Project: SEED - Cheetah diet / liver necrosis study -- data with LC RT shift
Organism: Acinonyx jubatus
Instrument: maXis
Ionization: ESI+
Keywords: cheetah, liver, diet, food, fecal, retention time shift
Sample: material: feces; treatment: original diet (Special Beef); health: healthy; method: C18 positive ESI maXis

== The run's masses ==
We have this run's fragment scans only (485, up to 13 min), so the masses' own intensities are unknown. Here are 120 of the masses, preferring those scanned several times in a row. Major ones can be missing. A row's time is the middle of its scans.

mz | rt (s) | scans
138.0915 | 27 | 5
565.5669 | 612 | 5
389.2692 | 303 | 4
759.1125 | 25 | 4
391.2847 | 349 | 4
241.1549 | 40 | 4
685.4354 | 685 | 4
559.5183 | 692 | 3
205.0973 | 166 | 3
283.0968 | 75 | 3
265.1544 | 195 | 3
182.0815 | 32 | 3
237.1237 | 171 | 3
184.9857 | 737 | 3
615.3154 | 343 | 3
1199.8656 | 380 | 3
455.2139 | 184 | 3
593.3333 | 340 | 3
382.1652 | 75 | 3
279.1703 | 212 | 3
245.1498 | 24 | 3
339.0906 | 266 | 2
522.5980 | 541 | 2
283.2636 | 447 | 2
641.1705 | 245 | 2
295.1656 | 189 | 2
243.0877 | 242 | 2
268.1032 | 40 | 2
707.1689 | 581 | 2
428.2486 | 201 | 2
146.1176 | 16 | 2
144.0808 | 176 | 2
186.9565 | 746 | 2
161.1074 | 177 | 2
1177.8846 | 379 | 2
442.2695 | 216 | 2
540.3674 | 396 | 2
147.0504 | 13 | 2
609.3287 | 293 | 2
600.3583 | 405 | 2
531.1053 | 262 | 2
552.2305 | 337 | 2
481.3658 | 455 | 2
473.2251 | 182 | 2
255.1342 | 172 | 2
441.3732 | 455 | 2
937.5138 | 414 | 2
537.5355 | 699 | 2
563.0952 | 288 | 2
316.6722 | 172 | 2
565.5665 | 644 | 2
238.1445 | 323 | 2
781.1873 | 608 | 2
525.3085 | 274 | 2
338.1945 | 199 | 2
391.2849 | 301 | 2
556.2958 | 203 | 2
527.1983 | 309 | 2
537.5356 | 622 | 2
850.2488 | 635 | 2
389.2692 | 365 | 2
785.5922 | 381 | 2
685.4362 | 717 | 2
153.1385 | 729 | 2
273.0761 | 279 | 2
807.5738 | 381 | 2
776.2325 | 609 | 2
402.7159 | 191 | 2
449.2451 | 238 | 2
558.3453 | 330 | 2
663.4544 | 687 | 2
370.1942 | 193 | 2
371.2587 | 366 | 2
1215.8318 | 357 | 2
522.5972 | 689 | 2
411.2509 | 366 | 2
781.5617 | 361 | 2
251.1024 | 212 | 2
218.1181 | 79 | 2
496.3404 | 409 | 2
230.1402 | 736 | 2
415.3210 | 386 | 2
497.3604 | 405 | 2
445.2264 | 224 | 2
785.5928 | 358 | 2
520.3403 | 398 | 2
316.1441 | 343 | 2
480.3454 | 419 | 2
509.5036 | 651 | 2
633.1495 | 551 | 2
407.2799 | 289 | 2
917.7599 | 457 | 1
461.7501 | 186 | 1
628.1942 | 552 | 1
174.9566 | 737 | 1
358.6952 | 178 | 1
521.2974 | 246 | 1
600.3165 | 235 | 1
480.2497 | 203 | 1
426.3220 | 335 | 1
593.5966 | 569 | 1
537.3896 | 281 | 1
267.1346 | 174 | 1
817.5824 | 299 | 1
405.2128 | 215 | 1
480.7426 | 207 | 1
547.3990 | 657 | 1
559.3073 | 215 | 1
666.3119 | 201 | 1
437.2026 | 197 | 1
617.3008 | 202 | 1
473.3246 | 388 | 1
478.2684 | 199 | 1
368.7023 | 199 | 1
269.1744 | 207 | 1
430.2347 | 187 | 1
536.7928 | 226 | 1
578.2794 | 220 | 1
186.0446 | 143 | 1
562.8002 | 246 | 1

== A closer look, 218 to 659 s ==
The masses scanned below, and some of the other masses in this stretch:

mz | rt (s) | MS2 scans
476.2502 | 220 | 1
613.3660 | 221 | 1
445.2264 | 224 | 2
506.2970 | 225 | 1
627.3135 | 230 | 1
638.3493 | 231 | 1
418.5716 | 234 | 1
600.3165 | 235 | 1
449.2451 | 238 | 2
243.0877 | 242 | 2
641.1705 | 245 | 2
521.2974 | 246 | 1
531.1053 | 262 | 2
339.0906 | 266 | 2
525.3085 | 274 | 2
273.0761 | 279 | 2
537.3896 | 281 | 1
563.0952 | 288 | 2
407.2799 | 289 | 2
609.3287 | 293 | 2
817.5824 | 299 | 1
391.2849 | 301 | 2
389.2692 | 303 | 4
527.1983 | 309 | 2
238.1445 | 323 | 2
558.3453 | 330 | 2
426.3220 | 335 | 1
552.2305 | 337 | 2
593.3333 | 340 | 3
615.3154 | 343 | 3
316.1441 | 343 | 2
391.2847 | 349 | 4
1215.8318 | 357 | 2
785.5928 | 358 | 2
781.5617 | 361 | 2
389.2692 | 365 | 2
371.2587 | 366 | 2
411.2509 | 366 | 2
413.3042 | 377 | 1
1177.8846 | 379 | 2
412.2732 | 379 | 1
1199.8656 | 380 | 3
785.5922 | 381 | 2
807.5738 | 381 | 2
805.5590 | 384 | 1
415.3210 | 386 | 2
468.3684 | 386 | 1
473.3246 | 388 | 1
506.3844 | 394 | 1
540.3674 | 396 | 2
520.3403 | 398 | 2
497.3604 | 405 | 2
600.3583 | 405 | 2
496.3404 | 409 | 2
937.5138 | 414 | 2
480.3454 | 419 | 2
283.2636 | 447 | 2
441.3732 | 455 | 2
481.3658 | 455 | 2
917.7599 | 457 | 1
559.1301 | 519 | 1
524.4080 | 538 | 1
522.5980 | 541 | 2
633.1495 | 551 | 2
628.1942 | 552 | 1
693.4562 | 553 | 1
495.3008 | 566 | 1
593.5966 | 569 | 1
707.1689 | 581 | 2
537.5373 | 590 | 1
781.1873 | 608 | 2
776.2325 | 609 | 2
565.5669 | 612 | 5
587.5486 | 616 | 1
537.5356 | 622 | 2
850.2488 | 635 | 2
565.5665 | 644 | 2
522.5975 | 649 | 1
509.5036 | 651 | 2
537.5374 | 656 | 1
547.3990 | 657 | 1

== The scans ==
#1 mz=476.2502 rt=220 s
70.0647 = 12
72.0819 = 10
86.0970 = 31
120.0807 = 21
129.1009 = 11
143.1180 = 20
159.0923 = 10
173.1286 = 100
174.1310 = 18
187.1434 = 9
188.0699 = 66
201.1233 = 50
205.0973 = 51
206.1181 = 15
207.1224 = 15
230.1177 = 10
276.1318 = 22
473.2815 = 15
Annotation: Ion C23H34N5O6+, likely [M+H]+ of C23H33N5O6; structure open. Class: Polypeptides.
Peaks: 230.1177 C14H16NO2+ | 207.1224 C9H19O5+ | 206.1181 C12H16NO2+ | 205.0973 C11H13N2O2+ | 201.1233 C9H17N2O3+ | 188.0699 C11H10NO2+ | 173.1286 C8H17N2O2+ | 159.0923 C10H11N2+ | 143.1180 C7H15N2O+ | 120.0807 C8H10N+ | 86.0970 C5H12N+ | 70.0647 C4H8N+
Chance of each structure for C23H33N5O6 [M+H]+: CC(C)CC(NC(=O)C(N)CO)C(=O)NC(C)C(=O)NC(Cc1c[nH]c2ccccc12)C(=O)O (in silico) (0.08) | CCC(C)C(NC(=O)C(N)CO)C(=O)NC(C)C(=O)NC(Cc1c[nH]c2ccccc12)C(=O)O (in silico) (0.03) | none of these (0.89)

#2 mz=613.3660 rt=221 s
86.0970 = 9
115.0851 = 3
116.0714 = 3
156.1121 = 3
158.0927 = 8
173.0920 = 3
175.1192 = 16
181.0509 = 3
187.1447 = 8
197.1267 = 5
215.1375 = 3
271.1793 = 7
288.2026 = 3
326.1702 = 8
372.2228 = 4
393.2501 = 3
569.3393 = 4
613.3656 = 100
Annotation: Ion C27H49N8O8+, likely [M+H]+ of C27H48N8O8; structure open. Class: Polypeptides.
Peaks: 613.3656 precursor | 569.3393 C25H45N8O7+ loss of C2H4O | 288.2026 C12H26N5O3+ | 271.1793 C15H21N5+• | 187.1447 C9H19N2O2+ | 175.1192 C6H15N4O2+ | 173.0920 C7H13N2O3+ | 158.0927 C6H12N3O2+ | 116.0714 C5H10NO2+ | 86.0970 C5H12N+

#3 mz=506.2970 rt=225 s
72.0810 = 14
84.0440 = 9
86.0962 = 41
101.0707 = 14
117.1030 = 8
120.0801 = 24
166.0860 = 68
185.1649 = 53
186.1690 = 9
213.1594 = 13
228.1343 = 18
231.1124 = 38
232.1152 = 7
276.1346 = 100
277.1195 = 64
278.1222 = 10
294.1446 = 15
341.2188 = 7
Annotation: Ion C25H40N5O6+, likely [M+H]+ of C25H39N5O6; structure open. Class: Polypeptides.
Peaks: 341.2188 C16H29N4O4+ loss of C9H11NO2 | 294.1446 C14H20N3O4+ | 277.1195 C14H17N2O4+ | 276.1346 C14H18N3O3+ | 231.1124 C13H15N2O2+ | 228.1343 C10H18N3O3+ | 213.1594 C11H21N2O2+ | 185.1649 C10H21N2O+ | 166.0860 C9H12NO2+ | 120.0801 C8H10N+ | 117.1030 C5H13N2O+ | 101.0707 C4H9N2O+ | 86.0962 C5H12N+ | 84.0440 C4H6NO+ | 72.0810 C4H10N+
Chance of each structure for C25H39N5O6 [M+H]+: CCC(C)C(N)C(=O)NC(C(=O)NC(CCC(N)=O)C(=O)NC(Cc1ccccc1)C(=O)O)C(C)C (in silico) (0.20) | none of these (0.80)

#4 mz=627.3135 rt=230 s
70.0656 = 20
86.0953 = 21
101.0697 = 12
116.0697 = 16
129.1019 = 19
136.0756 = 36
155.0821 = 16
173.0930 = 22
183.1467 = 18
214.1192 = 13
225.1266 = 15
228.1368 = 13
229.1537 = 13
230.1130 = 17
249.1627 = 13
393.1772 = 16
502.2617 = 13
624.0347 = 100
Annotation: Low-mass fragments fit 155.0821 C7H11N2O2+, 136.0756 C8H10NO+, 70.0656 C4H8N+. Possible markers: 136.0756 (tyrosine immonium), 70.0656 (proline immonium).

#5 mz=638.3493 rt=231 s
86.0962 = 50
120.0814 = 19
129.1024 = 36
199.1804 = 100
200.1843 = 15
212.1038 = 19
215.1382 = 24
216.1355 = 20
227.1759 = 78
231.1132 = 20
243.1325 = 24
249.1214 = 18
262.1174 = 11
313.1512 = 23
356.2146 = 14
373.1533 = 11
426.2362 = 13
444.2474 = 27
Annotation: Low-mass fragments fit 129.1024 C6H13N2O+, 120.0814 C8H10N+, 86.0962 C5H12N+. Possible markers: 120.0814 (phenylalanine immonium), 86.0962 (leucine or isoleucine immonium).

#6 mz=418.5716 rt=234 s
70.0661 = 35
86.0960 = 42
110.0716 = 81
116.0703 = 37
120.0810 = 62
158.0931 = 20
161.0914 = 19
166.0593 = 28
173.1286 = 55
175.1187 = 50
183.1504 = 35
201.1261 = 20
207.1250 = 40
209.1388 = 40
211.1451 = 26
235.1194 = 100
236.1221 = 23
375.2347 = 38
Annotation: Low-mass fragments fit 173.1286 C8H17N2O2+, 120.0810 C8H10N+, 116.0703 C5H10NO2+, 110.0716 C5H8N3+, 86.0960 C5H12N+. Possible markers: 120.0810 (phenylalanine immonium), 110.0716 (histidine immonium), 86.0960 (leucine or isoleucine immonium).

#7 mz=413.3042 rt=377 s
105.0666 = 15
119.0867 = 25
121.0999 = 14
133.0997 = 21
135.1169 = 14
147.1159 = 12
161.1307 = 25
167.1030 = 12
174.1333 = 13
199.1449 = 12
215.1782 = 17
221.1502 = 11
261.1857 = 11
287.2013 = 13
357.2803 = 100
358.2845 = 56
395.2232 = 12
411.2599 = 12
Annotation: Low-mass fragments fit 135.1169 C10H15+. Formula candidates: C25H42NaO3+ 0.08.

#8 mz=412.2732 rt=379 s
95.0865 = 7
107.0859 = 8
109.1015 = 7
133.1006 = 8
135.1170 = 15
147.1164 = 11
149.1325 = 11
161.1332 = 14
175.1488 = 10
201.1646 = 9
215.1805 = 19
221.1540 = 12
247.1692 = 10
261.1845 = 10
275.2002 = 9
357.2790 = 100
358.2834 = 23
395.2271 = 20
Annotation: Low-mass fragments fit 161.1332 C12H17+, 149.1325 C11H17+, 147.1164 C11H15+, 135.1170 C10H15+, 109.1015 C8H13+, 107.0859 C8H11+.

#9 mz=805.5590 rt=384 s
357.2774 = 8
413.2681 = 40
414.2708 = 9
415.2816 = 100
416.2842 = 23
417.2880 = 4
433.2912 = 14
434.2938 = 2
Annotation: Tentative composition C48H78NaO8+. Class: Steroids and steroid derivatives.
Peaks: 415.2816 C24H40NaO4+ | 357.2774 C22H38NaO2+
Chance of each structure for C48H78O8 [M+Na]+: CC(CCC(=O)OC1CCC2(C)C(C1)CC(O)C1C2CC(O)C2(C)C(C(C)CCC(=O)O)CCC12)C1CCC2C3CCC4CC(O)CCC4(C)C3CC(O)C12C (0.13) | CC(CCC(=O)OC1CCC2(C)C(C1)CC(O)C1C2CC(O)C2(C)C(C(C)CCC(=O)O)CCC12)C1CCC2C3C(O)CC4CC(O)CCC4(C)C3CCC12C (0.11) | none of these (0.76)

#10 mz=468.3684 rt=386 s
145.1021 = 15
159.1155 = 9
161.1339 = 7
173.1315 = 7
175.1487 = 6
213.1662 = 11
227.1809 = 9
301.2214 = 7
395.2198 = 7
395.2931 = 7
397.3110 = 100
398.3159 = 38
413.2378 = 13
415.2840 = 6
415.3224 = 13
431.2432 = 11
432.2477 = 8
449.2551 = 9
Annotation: [M+NH4]+ of C27H46O5; probably trihydroxycholestanoic acid, CC(CCCC(C)C1CCC2C3C(O)CC4CC(O)CCC4(C)C3CC(O)C12C)C(=O)O or a near isomer. Class: Steroids and steroid derivatives.
Peaks: 415.3224 C27H43O3+ loss of 2 H2O + NH3 | 397.3110 C27H41O2+ | 175.1487 C13H19+ | 145.1021 C11H13+
Chance of each structure for C27H46O5 [M+NH4]+: trihydroxycholestanoic acid, CC(CCCC(C)C1CCC2C3C(O)CC4CC(O)CCC4(C)C3CC(O)C12C)C(=O)O (0.10) | CCCC1C(O)C2C(CC(O)C3(C)C(C(C)CCC(=O)O)CCC23)C2(C)CCC(O)CC12 (0.06) | 1beta,3alpha,7alpha-trihydroxy-5beta-cholestan-26-oic acid, CC(CCCC(C)C1CCC2C3C(O)CC4CC(O)CC(O)C4(C)C3CCC12C)C(=O)O (0.06) | CC(CCCC(C)C1CC(O)C2C3C(O)CC4CC(O)CCC4(C)C3CCC12C)C(=O)O (0.05) | none of these (0.73)

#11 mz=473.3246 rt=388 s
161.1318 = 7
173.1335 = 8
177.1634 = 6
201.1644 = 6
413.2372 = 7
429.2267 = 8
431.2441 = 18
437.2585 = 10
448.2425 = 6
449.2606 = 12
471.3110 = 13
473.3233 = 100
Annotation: Elutes with scan 10, and the two masses fit one molecule, C27H46O5, as [M+NH4]+ there and [M+Na]+ here. The ion is then C27H46NaO5+.

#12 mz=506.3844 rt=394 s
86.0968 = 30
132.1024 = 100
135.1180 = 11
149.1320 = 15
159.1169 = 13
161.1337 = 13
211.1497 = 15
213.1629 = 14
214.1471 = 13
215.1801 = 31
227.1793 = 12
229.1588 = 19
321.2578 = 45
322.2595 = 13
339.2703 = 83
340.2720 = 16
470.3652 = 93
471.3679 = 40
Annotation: [M+H]+ of C30H51NO5; probably leucinodeoxycholic acid, CC(C)CC(NC(=O)CCC(C)C1CCC2C3CCC4CC(O)CCC4(C)C3CC(O)C12C)C(=O)O or a near isomer. Class: Steroids and steroid derivatives.
Peaks: 470.3652 C30H48NO3+ loss of 2 H2O | 229.1588 C16H21O+ | 227.1793 C17H23+ | 215.1801 C16H23+ | 159.1169 C12H15+ | 149.1320 C11H17+ | 135.1180 C10H15+ | 132.1024 C6H14NO2+ | 86.0968 C5H12N+

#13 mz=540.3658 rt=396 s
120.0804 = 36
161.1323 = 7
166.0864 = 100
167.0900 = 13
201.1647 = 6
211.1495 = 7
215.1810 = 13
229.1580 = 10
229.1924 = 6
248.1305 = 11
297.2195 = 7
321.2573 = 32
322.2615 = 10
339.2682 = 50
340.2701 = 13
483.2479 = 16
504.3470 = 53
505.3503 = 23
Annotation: [M+H]+ of C33H49NO5, probably Phe-DCA, CC(CCC(=O)NC(Cc1ccccc1)C(=O)O)C1CCC2C3CCC4CC(O)CCC4(C)C3CC(O)C12C. Class: Steroids and steroid derivatives.
Peaks: 504.3470 C33H46NO3+ loss of 2 H2O | 339.2682 C24H35O+ | 321.2573 C24H33+ | 229.1580 C16H21O+ | 201.1647 C15H21+ | 166.0864 C9H12NO2+ (piece *NC(Cc1ccccc1)C(=O)O) | 161.1323 C12H17+ | 120.0804 C8H10N+ phenylalanine immonium
Chance of each structure for C33H49NO5 [M+H]+: Phe-DCA, CC(CCC(=O)NC(Cc1ccccc1)C(=O)O)C1CCC2C3CCC4CC(O)CCC4(C)C3CC(O)C12C (0.72) | Phenylalanine conjugated chenodeoxycholic acid, CC(CCC(=O)NC(Cc1ccccc1)C(=O)O)C1CCC2C3C(O)CC4CC(O)CCC4(C)C3CCC12C (0.04) | none of these (0.24)

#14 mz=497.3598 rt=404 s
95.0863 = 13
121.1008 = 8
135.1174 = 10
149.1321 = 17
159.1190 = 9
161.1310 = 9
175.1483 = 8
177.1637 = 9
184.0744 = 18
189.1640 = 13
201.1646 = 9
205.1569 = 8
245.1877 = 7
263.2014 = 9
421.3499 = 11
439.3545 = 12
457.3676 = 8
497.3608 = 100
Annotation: Low-mass fragments fit 149.1321 C11H17+, 135.1174 C10H15+, 121.1008 C9H13+, 95.0863 C7H11+.

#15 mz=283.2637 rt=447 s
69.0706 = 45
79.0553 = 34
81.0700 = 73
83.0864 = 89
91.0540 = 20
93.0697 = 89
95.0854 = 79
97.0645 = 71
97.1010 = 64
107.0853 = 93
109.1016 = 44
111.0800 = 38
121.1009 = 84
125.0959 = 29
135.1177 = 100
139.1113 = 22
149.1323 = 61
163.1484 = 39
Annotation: Ion C18H35O2+, likely [M+H]+ of C18H34O2; structure open. Class: Fatty Acyls.
Peaks: 149.1323 C11H17+ | 139.1113 C9H15O+ loss of C9H20O | 135.1177 C10H15+ | 125.0959 C8H13O+ loss of C10H22O | 121.1009 C9H13+ | 111.0800 C7H11O+ loss of C11H24O | 109.1016 C8H13+ loss of C10H22O2 | 107.0853 C8H11+ | 97.1010 C7H13+ loss of C11H22O2 | 97.0645 C6H9O+ loss of C12H26O | 95.0854 C7H11+ loss of C11H24O2 | 93.0697 C7H9+ | 91.0540 C7H7+ | 83.0864 C6H11+ | 81.0700 C6H9+ | 79.0553 C6H7+ | 69.0706 C5H9+

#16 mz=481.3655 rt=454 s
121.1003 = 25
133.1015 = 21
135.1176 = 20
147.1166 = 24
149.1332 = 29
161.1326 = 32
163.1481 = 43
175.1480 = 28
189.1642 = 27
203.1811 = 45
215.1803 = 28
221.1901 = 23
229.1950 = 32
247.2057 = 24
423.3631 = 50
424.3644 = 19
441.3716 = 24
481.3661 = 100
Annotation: Ion C30H50NaO3+, likely [M+Na]+ of C30H50O3; structure open.
Peaks: 481.3661 precursor | 423.3631 C30H47O+ | 247.2057 C17H27O+ | 229.1950 C17H25+ | 221.1901 C15H25O+ | 215.1803 C16H23+ | 189.1642 C14H21+ | 175.1480 C13H19+ | 163.1481 C12H19+ | 161.1326 C12H17+ | 149.1332 C11H17+ | 147.1166 C11H15+ | 135.1176 C10H15+ | 133.1015 C10H13+

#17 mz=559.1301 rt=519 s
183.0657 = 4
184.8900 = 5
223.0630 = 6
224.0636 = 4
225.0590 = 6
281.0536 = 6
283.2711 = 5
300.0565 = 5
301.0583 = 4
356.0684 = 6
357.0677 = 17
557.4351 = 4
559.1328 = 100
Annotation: Likely siloxane background ion. A better scan would help confirm this.

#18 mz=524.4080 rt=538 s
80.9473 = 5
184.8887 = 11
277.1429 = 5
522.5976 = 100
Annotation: Ion formula C27H59NO6P+; adduct and structure open. Some main peaks are unassigned, so the spectrum may be mixed.

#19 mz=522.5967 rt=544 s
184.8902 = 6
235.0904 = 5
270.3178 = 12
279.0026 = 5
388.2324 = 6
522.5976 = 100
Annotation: Tentative composition C36H76N+.

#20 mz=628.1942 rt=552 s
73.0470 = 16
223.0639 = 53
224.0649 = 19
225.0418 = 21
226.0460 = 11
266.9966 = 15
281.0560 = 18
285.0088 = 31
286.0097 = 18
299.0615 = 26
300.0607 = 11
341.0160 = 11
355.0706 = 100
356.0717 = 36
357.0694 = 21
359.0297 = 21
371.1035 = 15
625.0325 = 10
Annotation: Likely siloxane background ion.

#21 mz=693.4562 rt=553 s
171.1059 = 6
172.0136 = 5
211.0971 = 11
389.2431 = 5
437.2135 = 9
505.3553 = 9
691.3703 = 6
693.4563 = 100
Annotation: Ion formula C37H66NaO10+; adduct and structure open. A better scan would help confirm this.

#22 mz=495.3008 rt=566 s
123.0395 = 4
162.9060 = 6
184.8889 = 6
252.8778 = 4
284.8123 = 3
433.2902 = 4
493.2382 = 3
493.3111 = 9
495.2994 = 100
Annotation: Tentative composition C33H39N2O2+. A better scan would help confirm this.

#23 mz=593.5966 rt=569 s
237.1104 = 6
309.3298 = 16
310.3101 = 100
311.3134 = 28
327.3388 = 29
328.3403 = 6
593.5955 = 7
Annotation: [M+H]+ of C38H76N2O2; probably CCCCCCCCCCCCCCCCCC(=O)NCCNC(=O)CCCCCCCCCCCCCCCCC or a near isomer. Class: Fatty Acyls.
Peaks: 593.5955 precursor | 310.3101 C20H40NO+

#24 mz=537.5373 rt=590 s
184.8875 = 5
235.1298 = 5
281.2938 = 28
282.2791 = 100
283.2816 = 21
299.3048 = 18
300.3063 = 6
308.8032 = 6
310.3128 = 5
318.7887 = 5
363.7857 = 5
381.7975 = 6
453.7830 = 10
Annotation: [M+H]+ of C34H68N2O2; a weak lead is N-[2-(hexadecanoylamino)ethyl]hexadecanamide, CCCCCCCCCCCCCCCC(=O)NCCNC(=O)CCCCCCCCCCCCCCC or something close to it. Class: Fatty Acyls.
Peaks: 299.3048 C18H39N2O+ | 282.2791 C18H36NO+

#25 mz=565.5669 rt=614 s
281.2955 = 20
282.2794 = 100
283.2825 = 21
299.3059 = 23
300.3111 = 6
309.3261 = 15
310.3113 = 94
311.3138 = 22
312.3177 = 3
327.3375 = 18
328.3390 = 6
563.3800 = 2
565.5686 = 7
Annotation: [M+H]+ of C36H72N2O2; probably N-[2-(hexadecanoylamino)ethyl]octadecanamide, CCCCCCCCCCCCCCCCCC(=O)NCCNC(=O)CCCCCCCCCCCCCCC or a near isomer. Class: Fatty Acyls.
Peaks: 565.5686 precursor | 327.3375 C20H43N2O+ | 310.3113 C20H40NO+ | 309.3261 C20H41N2+ | 299.3059 C18H39N2O+ | 282.2794 C18H36NO+ | 281.2955 C18H37N2+

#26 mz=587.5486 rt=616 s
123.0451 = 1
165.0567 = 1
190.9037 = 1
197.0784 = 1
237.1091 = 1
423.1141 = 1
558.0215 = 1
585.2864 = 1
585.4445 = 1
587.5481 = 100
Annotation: Appears at about the same time as scan 25, and together they fit one molecule, C36H72N2O2, as [M+H]+ there and [M+Na]+ here. That would make the ion C36H72N2NaO2+.

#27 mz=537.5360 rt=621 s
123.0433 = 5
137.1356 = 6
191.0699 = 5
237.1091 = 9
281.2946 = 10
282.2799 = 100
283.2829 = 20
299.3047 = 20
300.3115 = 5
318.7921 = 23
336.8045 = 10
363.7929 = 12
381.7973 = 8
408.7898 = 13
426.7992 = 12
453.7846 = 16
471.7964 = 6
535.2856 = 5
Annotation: [M+H]+ of C34H68N2O2; a weak lead is N-[2-(hexadecanoylamino)ethyl]hexadecanamide, CCCCCCCCCCCCCCCC(=O)NCCNC(=O)CCCCCCCCCCCCCCC or something close to it.

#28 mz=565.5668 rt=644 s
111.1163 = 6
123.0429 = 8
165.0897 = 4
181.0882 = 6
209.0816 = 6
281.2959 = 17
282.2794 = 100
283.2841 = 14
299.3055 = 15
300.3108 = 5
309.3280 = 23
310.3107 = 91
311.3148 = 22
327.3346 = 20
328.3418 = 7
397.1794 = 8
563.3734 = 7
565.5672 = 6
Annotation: [M+H]+ of C36H72N2O2; probably N-[2-(hexadecanoylamino)ethyl]octadecanamide, CCCCCCCCCCCCCCCCCC(=O)NCCNC(=O)CCCCCCCCCCCCCCC or a near isomer.
Peaks: 565.5672 precursor | 310.3107 C20H40NO+ | 309.3280 C20H41N2+ | 299.3055 C18H39N2O+ | 282.2794 C18H36NO+ | 281.2959 C18H37N2+ | 111.1163 C8H15+

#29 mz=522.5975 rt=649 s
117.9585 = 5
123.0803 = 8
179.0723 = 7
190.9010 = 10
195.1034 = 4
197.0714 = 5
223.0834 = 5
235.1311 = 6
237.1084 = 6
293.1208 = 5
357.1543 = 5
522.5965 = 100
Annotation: Tentative composition C36H76N+.

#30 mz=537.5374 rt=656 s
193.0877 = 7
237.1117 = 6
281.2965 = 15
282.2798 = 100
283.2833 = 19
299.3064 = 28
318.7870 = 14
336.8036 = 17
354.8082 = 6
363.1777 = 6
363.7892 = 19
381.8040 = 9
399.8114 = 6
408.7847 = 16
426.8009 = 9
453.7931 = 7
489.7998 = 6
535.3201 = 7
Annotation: [M+H]+ of C34H68N2O2; a weak lead is N-[2-(hexadecanoylamino)ethyl]hexadecanamide, CCCCCCCCCCCCCCCC(=O)NCCNC(=O)CCCCCCCCCCCCCCC or something close to it. Class: Fatty Acyls.
Peaks: 299.3064 C18H39N2O+ | 282.2798 C18H36NO+ | 281.2965 C18H37N2+

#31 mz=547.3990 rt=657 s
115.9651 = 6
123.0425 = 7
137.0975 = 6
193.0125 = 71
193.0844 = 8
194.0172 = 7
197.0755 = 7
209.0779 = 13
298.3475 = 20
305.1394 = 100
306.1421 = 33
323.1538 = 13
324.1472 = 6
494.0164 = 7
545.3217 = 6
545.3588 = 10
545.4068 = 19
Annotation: Ion C33H55O6+, likely [M+H]+ of C33H54O6; structure open. Class: Benzene and substituted derivatives. A better scan would help confirm this.
Peaks: 305.1394 C17H21O5+ | 193.0125 C9H5O5+
Chance of each structure for C33H54O6 [M+H]+: trioctyl benzene-1,2,4-tricarboxylate, CCCCCCCCOC(=O)c1ccc(C(=O)OCCCCCCCC)c(C(=O)OCCCCCCCC)c1 (0.17) | Tris(2-ethylhexyl)trimellitate, CCCCC(CC)COC(=O)c1ccc(C(=O)OCC(CC)CCCC)c(C(=O)OCC(CC)CCCC)c1 (0.12) | tris(6-methylheptyl) benzene-1,2,4-tricarboxylate, CC(C)CCCCCOC(=O)c1ccc(C(=O)OCCCCCC(C)C)c(C(=O)OCCCCCC(C)C)c1 (0.04) | none of these (0.67)

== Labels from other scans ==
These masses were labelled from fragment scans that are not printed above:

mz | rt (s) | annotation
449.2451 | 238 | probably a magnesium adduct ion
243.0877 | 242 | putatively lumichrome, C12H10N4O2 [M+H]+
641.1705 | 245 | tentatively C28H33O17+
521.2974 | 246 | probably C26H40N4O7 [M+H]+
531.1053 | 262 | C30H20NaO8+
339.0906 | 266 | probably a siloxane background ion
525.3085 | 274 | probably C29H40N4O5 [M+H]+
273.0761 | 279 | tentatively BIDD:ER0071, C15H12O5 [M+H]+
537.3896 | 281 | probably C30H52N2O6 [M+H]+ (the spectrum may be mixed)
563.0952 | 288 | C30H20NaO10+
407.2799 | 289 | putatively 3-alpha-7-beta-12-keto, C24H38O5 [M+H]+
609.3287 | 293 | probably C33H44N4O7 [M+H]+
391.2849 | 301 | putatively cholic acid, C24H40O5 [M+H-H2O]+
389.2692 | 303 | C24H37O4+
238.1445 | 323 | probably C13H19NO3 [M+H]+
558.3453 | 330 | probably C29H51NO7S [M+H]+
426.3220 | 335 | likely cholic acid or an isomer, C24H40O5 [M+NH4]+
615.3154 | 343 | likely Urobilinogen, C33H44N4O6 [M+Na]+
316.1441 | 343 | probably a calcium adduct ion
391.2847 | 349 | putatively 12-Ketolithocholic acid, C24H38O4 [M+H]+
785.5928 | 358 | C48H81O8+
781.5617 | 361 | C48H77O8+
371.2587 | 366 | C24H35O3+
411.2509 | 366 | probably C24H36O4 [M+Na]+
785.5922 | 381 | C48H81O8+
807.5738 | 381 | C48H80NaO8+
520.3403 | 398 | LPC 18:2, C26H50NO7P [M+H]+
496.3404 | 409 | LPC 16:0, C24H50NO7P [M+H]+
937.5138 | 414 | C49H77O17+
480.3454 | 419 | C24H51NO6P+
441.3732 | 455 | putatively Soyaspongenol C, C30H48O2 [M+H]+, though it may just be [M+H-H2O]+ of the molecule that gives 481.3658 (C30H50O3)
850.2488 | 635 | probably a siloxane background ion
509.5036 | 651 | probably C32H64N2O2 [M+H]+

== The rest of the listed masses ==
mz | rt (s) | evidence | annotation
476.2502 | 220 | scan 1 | probably C23H33N5O6 [M+H]+
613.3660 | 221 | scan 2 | probably C27H48N8O8 [M+H]+
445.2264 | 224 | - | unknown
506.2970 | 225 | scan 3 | probably C25H39N5O6 [M+H]+
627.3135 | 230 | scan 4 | unknown
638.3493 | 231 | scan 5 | unknown
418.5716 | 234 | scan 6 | unknown
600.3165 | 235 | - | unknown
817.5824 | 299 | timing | probably [2M+H]+ of the molecule that gives 391.2849 (putatively cholic acid)
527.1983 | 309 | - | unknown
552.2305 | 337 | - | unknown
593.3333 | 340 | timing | probably [M+H]+ of the molecule that gives 615.3154 (likely Urobilinogen)
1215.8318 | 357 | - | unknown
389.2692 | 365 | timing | probably [M+H]+ of the molecule that gives 411.2509 (C24H36O4)
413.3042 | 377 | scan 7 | unknown
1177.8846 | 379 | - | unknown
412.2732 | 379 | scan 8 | unknown
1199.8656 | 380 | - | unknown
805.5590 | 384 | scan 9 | tentatively C48H78NaO8+
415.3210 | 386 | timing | probably [M+H-2H2O]+ of the molecule that gives 468.3684 (likely trihydroxycholestanoic acid or an isomer)
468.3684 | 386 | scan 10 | likely trihydroxycholestanoic acid or an isomer, C27H46O5 [M+NH4]+
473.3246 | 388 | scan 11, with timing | probably [M+Na]+ of the molecule that gives 468.3684 (likely trihydroxycholestanoic acid or an isomer)
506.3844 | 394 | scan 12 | likely leucinodeoxycholic acid or an isomer, C30H51NO5 [M+H]+
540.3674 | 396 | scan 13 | likely Phe-DCA, C33H49NO5 [M+H]+
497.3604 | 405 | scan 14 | unknown
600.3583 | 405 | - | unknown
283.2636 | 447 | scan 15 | probably C18H34O2 [M+H]+
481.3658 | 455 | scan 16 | probably C30H50O3 [M+Na]+
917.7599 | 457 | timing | probably [2M+H]+ of the molecule that gives 481.3658 (C30H50O3)
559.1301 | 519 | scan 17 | probably a siloxane background ion
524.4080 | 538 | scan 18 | probably C27H59NO6P+ (the spectrum may be mixed)
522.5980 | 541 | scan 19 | tentatively C36H76N+
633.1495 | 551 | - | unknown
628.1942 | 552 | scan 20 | probably a siloxane background ion
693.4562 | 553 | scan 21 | probably C37H66NaO10+
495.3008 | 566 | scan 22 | tentatively C33H39N2O2+
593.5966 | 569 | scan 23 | likely CCCCCCCCCCCCCCCCCC(=O)NCCNC(=O)CCCCCCCCCCCCCCCCC or an isomer, C38H76N2O2 [M+H]+, usually a lab contaminant
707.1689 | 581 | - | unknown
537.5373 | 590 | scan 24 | tentatively N-[2-(hexadecanoylamino)ethyl]hexadecanamide or an isomer, C34H68N2O2 [M+H]+, usually a lab contaminant
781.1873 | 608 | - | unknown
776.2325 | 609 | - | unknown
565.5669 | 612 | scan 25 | likely N-[2-(hexadecanoylamino)ethyl]octadecanamide or an isomer, C36H72N2O2 [M+H]+, usually a lab contaminant
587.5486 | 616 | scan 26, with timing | probably [M+Na]+ of the molecule that gives 565.5669 (likely N-[2-(hexadecanoylamino)ethyl]octadecanamide or an isomer), usually a lab contaminant
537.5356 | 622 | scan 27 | tentatively N-[2-(hexadecanoylamino)ethyl]hexadecanamide or an isomer, C34H68N2O2 [M+H]+, usually a lab contaminant
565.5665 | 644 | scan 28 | likely N-[2-(hexadecanoylamino)ethyl]octadecanamide or an isomer, C36H72N2O2 [M+H]+, usually a lab contaminant
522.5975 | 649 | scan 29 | tentatively C36H76N+
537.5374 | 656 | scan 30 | tentatively N-[2-(hexadecanoylamino)ethyl]hexadecanamide or an isomer, C34H68N2O2 [M+H]+, usually a lab contaminant
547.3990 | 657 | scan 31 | probably C33H54O6 [M+H]+

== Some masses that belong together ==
- At 301 s, 2 masses probably come from one molecule, putatively cholic acid (C24H40O5): 391.2849 [M+H-H2O]+ and 817.5824 [2M+H]+.
- At 343 s, 2 masses probably come from one molecule, likely Urobilinogen (C33H44N4O6): 615.3154 [M+Na]+ and 593.3333 [M+H]+.
- At 366 s, 2 masses probably come from one molecule, C24H36O4: 411.2509 [M+Na]+ and 389.2692 [M+H]+.
- At 386 s, 3 masses probably come from one molecule, likely trihydroxycholestanoic acid or an isomer (C27H46O5): 468.3684 [M+NH4]+, 473.3246 [M+Na]+ and 415.3210 [M+H-2H2O]+.
- At 455 s, 2 masses probably come from one molecule, C30H50O3: 481.3658 [M+Na]+ and 917.7599 [2M+H]+.
- At 612 s, 2 masses probably come from one molecule, likely N-[2-(hexadecanoylamino)ethyl]octadecanamide or an isomer (C36H72N2O2), usually a lab contaminant: 565.5669 [M+H]+ and 587.5486 [M+Na]+.